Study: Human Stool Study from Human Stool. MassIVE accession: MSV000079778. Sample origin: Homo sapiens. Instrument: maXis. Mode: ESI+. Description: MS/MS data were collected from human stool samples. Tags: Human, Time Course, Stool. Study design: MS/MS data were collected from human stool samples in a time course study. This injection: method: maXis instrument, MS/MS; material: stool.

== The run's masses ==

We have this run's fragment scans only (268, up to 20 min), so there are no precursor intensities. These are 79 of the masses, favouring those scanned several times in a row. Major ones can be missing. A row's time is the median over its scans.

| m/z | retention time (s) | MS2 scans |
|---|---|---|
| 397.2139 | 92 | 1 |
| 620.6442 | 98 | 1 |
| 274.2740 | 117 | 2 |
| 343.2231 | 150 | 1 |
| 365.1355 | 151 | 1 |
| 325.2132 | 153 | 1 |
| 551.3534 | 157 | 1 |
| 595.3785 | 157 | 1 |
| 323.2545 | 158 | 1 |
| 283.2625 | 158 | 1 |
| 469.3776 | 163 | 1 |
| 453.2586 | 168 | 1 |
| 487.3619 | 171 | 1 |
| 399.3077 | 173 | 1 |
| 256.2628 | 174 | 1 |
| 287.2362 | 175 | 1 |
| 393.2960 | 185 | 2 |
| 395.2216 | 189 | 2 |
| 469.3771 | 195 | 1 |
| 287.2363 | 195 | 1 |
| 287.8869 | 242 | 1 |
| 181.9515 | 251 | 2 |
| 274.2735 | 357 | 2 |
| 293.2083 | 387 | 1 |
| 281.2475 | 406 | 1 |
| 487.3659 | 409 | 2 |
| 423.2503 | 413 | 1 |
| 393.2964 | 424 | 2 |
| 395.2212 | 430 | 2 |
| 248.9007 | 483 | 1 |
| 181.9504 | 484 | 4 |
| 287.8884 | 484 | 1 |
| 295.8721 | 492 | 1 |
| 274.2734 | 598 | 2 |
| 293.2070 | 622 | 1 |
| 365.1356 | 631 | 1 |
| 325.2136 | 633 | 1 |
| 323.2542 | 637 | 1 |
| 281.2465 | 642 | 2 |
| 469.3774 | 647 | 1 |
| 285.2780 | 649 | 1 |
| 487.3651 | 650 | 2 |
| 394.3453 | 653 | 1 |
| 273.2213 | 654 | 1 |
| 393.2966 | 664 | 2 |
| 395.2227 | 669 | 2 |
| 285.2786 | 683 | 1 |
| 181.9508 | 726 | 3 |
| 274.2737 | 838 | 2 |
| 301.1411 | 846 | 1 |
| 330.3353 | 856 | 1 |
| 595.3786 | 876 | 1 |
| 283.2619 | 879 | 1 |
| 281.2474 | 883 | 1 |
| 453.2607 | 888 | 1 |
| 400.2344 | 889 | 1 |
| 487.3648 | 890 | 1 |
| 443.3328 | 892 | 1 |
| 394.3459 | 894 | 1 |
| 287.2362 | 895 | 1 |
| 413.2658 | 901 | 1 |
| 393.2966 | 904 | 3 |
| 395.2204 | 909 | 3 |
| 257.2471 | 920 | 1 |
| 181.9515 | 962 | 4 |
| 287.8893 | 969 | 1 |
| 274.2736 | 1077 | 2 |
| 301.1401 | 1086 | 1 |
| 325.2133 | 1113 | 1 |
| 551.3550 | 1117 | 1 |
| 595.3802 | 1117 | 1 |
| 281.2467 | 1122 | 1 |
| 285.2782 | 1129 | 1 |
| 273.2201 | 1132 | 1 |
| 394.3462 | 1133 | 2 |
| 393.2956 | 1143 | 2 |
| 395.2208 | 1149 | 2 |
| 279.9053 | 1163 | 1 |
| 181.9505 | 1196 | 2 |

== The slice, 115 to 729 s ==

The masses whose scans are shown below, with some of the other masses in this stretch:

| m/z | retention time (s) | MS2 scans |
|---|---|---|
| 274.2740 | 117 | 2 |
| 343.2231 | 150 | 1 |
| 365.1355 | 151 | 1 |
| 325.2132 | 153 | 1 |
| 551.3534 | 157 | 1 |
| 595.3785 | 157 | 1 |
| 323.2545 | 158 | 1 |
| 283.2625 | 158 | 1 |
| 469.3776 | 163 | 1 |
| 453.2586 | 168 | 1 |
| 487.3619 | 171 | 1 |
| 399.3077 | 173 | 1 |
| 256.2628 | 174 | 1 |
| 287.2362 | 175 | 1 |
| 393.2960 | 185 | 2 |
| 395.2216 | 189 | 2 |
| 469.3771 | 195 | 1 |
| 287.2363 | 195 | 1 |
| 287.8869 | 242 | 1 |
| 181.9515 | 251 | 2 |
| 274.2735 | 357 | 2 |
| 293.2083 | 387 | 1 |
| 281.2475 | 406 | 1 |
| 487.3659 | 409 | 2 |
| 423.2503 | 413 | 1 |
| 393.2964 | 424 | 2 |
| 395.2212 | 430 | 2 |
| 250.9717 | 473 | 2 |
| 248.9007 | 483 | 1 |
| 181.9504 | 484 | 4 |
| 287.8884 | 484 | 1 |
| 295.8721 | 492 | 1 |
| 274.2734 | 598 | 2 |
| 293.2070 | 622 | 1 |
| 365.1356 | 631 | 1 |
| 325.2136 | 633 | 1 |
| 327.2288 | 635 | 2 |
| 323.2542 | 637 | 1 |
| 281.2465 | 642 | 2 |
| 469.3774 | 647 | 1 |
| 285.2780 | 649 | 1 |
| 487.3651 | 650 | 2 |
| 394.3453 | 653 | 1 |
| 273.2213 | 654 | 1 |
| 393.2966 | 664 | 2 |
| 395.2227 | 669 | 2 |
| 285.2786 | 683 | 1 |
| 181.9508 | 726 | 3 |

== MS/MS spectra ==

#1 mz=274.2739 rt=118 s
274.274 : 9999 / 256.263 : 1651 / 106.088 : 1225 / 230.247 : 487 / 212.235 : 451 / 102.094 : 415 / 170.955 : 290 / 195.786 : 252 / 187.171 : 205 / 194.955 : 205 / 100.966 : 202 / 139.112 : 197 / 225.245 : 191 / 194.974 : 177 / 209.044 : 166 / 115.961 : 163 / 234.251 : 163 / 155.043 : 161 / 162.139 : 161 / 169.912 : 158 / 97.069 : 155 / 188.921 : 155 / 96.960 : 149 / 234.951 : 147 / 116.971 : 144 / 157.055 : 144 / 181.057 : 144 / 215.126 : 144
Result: Best ion formula, uncertain: C16H36NO2+.
Peaks: 106.088 C4H12NO2+; 139.112 C9H15O+; 187.171 C11H23O2+ loss of C5H13N; 212.235 C14H30N+ loss of C2H6O2; 230.247 C14H32NO+ loss of C2H4O; 256.263 C16H34NO+ loss of H2O; 274.274 C16H36NO2+ precursor
Structure candidates, most likely first: Palmitic acid, CCCCCCCCCCCCCCCC(=O)O as [M+NH4]+ 24%; Lauryldiethanolamine, CCCCCCCCCCCCN(CCO)CCO as [M+H]+ 8%; something else 68%

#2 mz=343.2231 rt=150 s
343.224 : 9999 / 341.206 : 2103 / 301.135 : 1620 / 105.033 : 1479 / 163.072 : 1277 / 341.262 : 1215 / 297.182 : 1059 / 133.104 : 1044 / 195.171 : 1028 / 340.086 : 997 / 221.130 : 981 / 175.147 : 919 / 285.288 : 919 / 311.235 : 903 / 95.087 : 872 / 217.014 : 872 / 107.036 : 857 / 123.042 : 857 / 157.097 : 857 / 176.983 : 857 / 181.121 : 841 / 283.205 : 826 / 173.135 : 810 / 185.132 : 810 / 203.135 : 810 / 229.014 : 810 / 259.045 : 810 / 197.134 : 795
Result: Best ion formula, uncertain: C20H32NaO3+. Another ion of the same compound would help confirm this.

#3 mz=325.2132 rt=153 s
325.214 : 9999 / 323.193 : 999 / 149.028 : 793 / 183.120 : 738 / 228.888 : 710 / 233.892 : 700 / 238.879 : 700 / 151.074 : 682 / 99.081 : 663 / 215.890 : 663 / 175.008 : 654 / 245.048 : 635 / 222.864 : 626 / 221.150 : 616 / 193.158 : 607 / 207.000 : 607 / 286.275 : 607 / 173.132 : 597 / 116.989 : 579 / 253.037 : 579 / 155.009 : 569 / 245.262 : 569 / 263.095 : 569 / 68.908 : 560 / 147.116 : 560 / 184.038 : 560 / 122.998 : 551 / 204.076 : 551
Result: Composition C20H30NaO2+; not identified further. Another ion of the same compound would help confirm this.

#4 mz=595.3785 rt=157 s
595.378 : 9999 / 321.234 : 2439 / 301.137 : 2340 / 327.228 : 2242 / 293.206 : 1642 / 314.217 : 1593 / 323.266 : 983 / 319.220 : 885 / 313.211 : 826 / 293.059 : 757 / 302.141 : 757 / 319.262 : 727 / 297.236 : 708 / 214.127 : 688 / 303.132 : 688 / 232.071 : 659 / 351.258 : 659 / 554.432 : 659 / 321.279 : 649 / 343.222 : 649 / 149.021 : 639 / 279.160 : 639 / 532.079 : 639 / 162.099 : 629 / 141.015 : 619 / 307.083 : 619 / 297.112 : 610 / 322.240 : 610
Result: Composition C31H56NaO9+; not identified further. Another ion of the same compound would help confirm this.

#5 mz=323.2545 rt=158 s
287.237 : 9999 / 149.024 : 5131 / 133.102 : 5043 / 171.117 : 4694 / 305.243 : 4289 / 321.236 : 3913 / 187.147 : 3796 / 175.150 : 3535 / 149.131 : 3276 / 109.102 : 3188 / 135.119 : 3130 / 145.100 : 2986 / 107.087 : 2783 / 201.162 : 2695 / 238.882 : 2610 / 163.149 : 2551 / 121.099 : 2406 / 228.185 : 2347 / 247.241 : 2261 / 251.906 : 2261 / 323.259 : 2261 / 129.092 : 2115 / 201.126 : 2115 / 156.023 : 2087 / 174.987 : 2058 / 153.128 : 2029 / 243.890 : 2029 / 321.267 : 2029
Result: Best ion formula, uncertain: C20H35O3+. This scan alone may not settle the call.

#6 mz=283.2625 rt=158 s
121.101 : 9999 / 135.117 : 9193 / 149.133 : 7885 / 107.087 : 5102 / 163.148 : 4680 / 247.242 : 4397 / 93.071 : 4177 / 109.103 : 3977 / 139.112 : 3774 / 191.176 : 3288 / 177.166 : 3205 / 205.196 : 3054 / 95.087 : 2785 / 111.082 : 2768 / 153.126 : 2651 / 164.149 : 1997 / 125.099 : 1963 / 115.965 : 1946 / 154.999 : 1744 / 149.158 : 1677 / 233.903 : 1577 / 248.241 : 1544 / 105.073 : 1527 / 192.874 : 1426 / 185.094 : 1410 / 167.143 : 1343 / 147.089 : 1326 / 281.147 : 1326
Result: Likely formula C18H34O2 ([M+H]+, ion C18H35O2+).
Peaks: 93.071 C7H9+; 95.087 C7H11+; 107.087 C8H11+; 111.082 C7H11O+; 121.101 C9H13+; 135.117 C10H15+; 139.112 C9H15O+; 149.133 C11H17+; 153.126 C10H17O+; 167.143 C11H19O+; 205.196 C15H25+; 247.242 C18H31+ loss of 2 H2O

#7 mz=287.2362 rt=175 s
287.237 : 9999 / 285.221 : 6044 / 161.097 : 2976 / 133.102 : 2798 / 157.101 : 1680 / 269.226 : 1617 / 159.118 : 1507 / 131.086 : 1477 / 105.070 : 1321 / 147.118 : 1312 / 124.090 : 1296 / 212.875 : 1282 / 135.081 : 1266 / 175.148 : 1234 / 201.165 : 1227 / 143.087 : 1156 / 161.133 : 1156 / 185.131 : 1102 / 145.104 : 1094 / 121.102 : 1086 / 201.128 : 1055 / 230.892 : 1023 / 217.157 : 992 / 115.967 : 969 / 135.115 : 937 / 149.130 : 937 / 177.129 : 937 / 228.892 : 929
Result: Composition C20H31O+; not identified further.
Peaks: 105.070 C8H9+; 121.102 C9H13+; 131.086 C10H11+; 133.102 C10H13+; 135.081 C9H11O+; 143.087 C11H11+; 147.118 C11H15+; 157.101 C12H13+; 159.118 C12H15+; 161.097 C11H13O+; 161.133 C12H17+; 175.148 C13H19+; 177.129 C12H17O+; 185.131 C14H17+; 201.128 C14H17O+ loss of C6H14; 201.165 C15H21+ loss of C5H10O; 217.157 C15H21O+ loss of C5H10; 269.226 C20H29+ loss of H2O; 287.237 C20H31O+ precursor

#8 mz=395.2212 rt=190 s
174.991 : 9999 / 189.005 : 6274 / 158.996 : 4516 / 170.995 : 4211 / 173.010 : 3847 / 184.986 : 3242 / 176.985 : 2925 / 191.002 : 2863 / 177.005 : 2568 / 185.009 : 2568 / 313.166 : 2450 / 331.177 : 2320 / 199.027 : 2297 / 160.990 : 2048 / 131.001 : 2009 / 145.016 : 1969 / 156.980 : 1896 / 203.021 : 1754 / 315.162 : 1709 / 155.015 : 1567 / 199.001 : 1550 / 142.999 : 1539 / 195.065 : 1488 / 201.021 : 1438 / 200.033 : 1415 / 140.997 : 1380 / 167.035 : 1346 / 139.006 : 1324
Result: Reads as metal adduct ion. This scan alone may not settle the call.

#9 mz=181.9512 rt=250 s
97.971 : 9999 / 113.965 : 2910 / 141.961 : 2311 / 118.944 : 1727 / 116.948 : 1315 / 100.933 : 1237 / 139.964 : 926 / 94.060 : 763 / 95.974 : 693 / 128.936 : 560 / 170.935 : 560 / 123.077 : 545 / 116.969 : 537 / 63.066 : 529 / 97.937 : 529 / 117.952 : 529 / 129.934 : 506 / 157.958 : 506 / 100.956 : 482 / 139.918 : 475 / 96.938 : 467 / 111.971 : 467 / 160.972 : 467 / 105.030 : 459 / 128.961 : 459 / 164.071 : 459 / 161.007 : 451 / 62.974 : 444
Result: Reads as inorganic or metal-containing ion.

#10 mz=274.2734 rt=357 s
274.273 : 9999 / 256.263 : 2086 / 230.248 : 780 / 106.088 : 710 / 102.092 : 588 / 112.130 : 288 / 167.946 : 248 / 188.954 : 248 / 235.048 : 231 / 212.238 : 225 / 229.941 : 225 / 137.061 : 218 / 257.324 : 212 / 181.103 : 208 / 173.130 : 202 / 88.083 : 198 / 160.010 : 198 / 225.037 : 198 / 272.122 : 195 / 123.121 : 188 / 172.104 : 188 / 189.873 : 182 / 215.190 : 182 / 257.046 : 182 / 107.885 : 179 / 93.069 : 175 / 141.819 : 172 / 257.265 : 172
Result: Best ion formula, uncertain: C16H36NO2+.
Peaks: 93.069 C7H9+; 102.092 C5H12NO+; 212.238 C14H30N+ loss of C2H6O2; 230.248 C14H32NO+ loss of C2H4O; 256.263 C16H34NO+ loss of H2O; 274.273 C16H36NO2+ precursor
Structure candidates, most likely first: Palmitic acid, CCCCCCCCCCCCCCCC(=O)O as [M+NH4]+ 21%; Lauryldiethanolamine, CCCCCCCCCCCCN(CCO)CCO as [M+H]+ 4%; something else 75%

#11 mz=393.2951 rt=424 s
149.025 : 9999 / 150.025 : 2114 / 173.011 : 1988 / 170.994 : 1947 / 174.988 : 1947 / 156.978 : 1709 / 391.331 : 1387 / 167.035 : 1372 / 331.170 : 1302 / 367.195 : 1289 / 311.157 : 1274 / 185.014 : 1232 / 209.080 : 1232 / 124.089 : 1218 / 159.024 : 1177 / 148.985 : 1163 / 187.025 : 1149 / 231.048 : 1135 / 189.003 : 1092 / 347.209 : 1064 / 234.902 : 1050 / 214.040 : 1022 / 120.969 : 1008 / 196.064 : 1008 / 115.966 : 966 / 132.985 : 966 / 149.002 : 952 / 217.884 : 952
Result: Best ion formula, uncertain: C22H42NaO4+. This scan alone may not settle the call. Much of the strong signal is not assigned to this ion.

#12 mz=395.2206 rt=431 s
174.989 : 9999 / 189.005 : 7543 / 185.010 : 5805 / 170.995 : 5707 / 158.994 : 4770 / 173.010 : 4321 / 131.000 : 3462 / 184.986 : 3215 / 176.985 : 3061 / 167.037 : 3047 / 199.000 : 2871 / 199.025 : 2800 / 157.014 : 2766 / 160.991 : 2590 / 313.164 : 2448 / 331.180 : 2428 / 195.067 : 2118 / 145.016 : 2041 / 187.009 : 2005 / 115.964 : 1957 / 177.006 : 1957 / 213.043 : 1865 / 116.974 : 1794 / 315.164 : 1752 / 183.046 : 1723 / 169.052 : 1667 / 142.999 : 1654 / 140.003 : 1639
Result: Reads as metal adduct ion. This scan alone may not settle the call.

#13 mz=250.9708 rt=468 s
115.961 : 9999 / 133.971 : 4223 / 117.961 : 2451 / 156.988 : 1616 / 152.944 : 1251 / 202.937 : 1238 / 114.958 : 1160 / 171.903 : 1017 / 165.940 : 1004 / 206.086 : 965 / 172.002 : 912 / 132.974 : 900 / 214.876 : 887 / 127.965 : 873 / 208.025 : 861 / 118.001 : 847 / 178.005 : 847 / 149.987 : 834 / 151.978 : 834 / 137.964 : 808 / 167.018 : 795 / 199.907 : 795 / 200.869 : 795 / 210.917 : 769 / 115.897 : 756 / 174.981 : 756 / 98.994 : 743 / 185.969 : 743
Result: Ranked ion formulas (unconfirmed): C7H8ClN2O2S2+ 0.20.

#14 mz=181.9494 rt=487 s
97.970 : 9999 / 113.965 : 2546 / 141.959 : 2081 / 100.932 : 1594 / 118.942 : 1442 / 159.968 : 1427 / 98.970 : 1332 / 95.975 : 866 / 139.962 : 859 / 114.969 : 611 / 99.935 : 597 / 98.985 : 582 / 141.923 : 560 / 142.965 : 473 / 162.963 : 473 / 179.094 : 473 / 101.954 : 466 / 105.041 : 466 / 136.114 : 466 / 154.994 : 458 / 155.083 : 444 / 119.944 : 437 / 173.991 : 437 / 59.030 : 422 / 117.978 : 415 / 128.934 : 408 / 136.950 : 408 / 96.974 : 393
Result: Reads as inorganic or metal-containing ion.

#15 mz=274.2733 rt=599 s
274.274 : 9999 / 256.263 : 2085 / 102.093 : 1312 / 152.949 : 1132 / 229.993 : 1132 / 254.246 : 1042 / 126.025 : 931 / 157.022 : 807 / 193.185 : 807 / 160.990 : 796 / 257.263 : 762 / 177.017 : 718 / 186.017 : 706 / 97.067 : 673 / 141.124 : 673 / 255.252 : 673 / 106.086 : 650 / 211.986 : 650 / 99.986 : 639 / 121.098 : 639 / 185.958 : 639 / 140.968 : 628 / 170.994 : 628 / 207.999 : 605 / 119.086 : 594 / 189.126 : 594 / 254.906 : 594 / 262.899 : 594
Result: Best ion formula, uncertain: C16H36NO2+.

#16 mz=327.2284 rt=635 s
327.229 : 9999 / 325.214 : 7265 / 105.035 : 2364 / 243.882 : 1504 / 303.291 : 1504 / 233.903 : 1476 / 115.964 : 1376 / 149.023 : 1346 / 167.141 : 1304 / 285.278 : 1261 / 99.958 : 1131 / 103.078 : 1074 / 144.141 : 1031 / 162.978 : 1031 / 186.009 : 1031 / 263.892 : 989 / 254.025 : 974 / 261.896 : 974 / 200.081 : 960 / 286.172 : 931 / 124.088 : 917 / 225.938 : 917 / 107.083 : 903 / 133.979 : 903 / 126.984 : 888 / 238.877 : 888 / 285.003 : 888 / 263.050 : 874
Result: Best ion formula, uncertain: C20H32NaO2+. Another ion of the same compound would help confirm this.

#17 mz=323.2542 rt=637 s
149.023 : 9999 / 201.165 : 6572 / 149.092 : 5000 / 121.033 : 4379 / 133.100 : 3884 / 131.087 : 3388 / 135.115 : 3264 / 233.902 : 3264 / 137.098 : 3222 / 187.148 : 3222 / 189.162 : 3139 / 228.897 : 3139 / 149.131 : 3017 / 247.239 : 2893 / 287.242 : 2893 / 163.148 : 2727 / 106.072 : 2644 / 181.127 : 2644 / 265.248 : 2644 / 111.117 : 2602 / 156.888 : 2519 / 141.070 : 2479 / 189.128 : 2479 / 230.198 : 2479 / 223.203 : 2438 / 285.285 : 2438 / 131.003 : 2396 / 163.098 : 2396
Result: Low-mass fragments fit 111.117 C8H15+.

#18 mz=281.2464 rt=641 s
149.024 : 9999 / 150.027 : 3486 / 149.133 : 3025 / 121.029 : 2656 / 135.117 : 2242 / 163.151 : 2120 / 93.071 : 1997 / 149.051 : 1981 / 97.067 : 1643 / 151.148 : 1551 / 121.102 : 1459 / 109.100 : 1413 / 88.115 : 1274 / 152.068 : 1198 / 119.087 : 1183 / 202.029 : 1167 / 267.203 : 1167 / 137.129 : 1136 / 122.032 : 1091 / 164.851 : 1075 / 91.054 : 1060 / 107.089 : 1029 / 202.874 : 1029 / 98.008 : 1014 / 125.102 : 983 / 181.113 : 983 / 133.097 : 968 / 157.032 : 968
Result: Best ion formula, uncertain: C18H33O2+. Much of the strong signal is not assigned to this ion.

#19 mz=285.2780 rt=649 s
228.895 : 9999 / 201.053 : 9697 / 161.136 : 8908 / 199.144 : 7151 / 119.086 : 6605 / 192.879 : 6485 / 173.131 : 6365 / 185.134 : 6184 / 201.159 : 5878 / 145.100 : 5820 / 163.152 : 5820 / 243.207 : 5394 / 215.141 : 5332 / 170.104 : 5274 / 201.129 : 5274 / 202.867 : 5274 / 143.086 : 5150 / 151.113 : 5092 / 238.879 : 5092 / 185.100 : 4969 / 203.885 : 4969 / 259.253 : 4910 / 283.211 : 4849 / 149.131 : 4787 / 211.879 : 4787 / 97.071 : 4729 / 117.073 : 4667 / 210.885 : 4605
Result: Best ion formula, uncertain: C18H37O2+. This scan alone may not settle the call. Much of the strong signal is not assigned to this ion.

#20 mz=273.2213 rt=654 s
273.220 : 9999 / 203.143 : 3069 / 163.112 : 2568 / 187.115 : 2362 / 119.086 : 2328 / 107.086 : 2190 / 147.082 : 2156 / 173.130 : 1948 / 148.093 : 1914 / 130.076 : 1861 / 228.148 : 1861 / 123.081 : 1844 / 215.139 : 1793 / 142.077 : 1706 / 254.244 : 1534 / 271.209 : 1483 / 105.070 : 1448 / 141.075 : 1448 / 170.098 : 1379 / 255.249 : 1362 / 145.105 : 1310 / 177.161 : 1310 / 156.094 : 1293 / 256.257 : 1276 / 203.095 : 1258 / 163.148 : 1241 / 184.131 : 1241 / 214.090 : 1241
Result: Best ion formula, uncertain: C19H29O+.

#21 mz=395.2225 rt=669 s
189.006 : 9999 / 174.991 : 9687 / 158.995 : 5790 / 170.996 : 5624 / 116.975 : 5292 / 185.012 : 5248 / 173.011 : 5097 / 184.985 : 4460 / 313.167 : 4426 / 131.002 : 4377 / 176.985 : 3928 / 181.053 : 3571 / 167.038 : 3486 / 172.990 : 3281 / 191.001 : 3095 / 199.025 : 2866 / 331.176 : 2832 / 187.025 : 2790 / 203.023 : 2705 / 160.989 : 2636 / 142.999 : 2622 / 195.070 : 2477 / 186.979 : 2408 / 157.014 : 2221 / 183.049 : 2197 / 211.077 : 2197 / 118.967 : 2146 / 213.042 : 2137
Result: Reads as metal adduct ion. This scan alone may not settle the call.

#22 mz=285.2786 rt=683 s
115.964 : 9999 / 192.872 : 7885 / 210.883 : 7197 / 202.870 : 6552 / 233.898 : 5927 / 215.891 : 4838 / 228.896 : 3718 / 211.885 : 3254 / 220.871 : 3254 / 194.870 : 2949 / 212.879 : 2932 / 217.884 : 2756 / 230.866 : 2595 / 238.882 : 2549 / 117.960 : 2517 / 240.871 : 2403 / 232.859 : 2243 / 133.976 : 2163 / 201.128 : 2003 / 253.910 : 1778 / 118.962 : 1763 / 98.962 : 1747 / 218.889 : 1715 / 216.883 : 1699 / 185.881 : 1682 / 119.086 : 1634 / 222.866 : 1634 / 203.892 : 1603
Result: Reads as inorganic or metal-containing ion. This scan alone may not settle the call.

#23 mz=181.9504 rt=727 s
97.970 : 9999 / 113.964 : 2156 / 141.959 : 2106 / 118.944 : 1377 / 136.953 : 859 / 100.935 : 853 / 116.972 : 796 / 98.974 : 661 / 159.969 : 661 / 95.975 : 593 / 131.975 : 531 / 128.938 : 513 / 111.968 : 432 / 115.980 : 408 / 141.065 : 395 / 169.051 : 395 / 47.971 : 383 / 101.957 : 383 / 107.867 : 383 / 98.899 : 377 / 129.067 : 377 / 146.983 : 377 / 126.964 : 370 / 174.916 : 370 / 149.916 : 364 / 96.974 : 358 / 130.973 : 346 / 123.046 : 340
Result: Reads as inorganic or metal-containing ion.

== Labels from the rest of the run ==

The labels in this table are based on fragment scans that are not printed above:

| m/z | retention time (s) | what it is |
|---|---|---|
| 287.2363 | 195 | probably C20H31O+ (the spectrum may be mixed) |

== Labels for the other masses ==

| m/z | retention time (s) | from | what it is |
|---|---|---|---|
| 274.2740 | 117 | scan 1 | tentatively C16H36NO2+ |
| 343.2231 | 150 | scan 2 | tentatively C20H32NaO3+ |
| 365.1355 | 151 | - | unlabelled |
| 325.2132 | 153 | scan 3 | probably C20H30NaO2+ |
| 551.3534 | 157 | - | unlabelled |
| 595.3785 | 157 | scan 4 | probably C31H56NaO9+ |
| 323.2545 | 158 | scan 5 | tentatively C20H35O3+ |
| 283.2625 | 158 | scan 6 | probably C18H34O2 [M+H]+ |
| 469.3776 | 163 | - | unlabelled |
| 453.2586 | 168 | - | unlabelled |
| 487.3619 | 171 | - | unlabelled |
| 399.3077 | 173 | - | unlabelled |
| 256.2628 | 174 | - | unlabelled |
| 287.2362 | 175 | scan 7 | C20H31O+ |
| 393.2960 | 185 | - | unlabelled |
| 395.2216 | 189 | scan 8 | probably a metal adduct ion |
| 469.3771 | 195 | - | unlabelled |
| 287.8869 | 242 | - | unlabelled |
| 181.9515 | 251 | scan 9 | probably an inorganic or metal-containing ion |
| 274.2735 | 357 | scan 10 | tentatively C16H36NO2+ |
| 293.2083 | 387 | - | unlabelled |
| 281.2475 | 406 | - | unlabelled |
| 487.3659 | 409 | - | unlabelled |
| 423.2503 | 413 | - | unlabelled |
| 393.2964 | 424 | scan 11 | tentatively C22H42NaO4+ (the spectrum may be mixed) |
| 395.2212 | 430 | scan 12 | probably a metal adduct ion |
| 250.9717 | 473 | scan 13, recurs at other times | unlabelled (perhaps background, or a peak's tail) |
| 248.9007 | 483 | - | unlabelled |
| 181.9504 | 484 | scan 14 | probably an inorganic or metal-containing ion |
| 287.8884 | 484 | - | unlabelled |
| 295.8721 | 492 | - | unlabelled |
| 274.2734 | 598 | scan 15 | tentatively C16H36NO2+ |
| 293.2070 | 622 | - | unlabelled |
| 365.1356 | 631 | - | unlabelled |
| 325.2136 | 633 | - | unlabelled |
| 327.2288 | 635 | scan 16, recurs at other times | tentatively C20H32NaO2+ (perhaps background, or a peak's tail) |
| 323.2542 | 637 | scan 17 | unlabelled |
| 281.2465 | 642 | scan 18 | tentatively C18H33O2+ (the spectrum may be mixed) |
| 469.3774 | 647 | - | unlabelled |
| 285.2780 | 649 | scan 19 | tentatively C18H37O2+ (the spectrum may be mixed) |
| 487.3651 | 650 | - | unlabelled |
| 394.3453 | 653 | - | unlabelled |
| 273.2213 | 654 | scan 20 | tentatively C19H29O+ |
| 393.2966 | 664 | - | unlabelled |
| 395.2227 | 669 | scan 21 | probably a metal adduct ion |
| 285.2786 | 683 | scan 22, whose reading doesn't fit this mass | unlabelled |
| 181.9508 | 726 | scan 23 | probably an inorganic or metal-containing ion |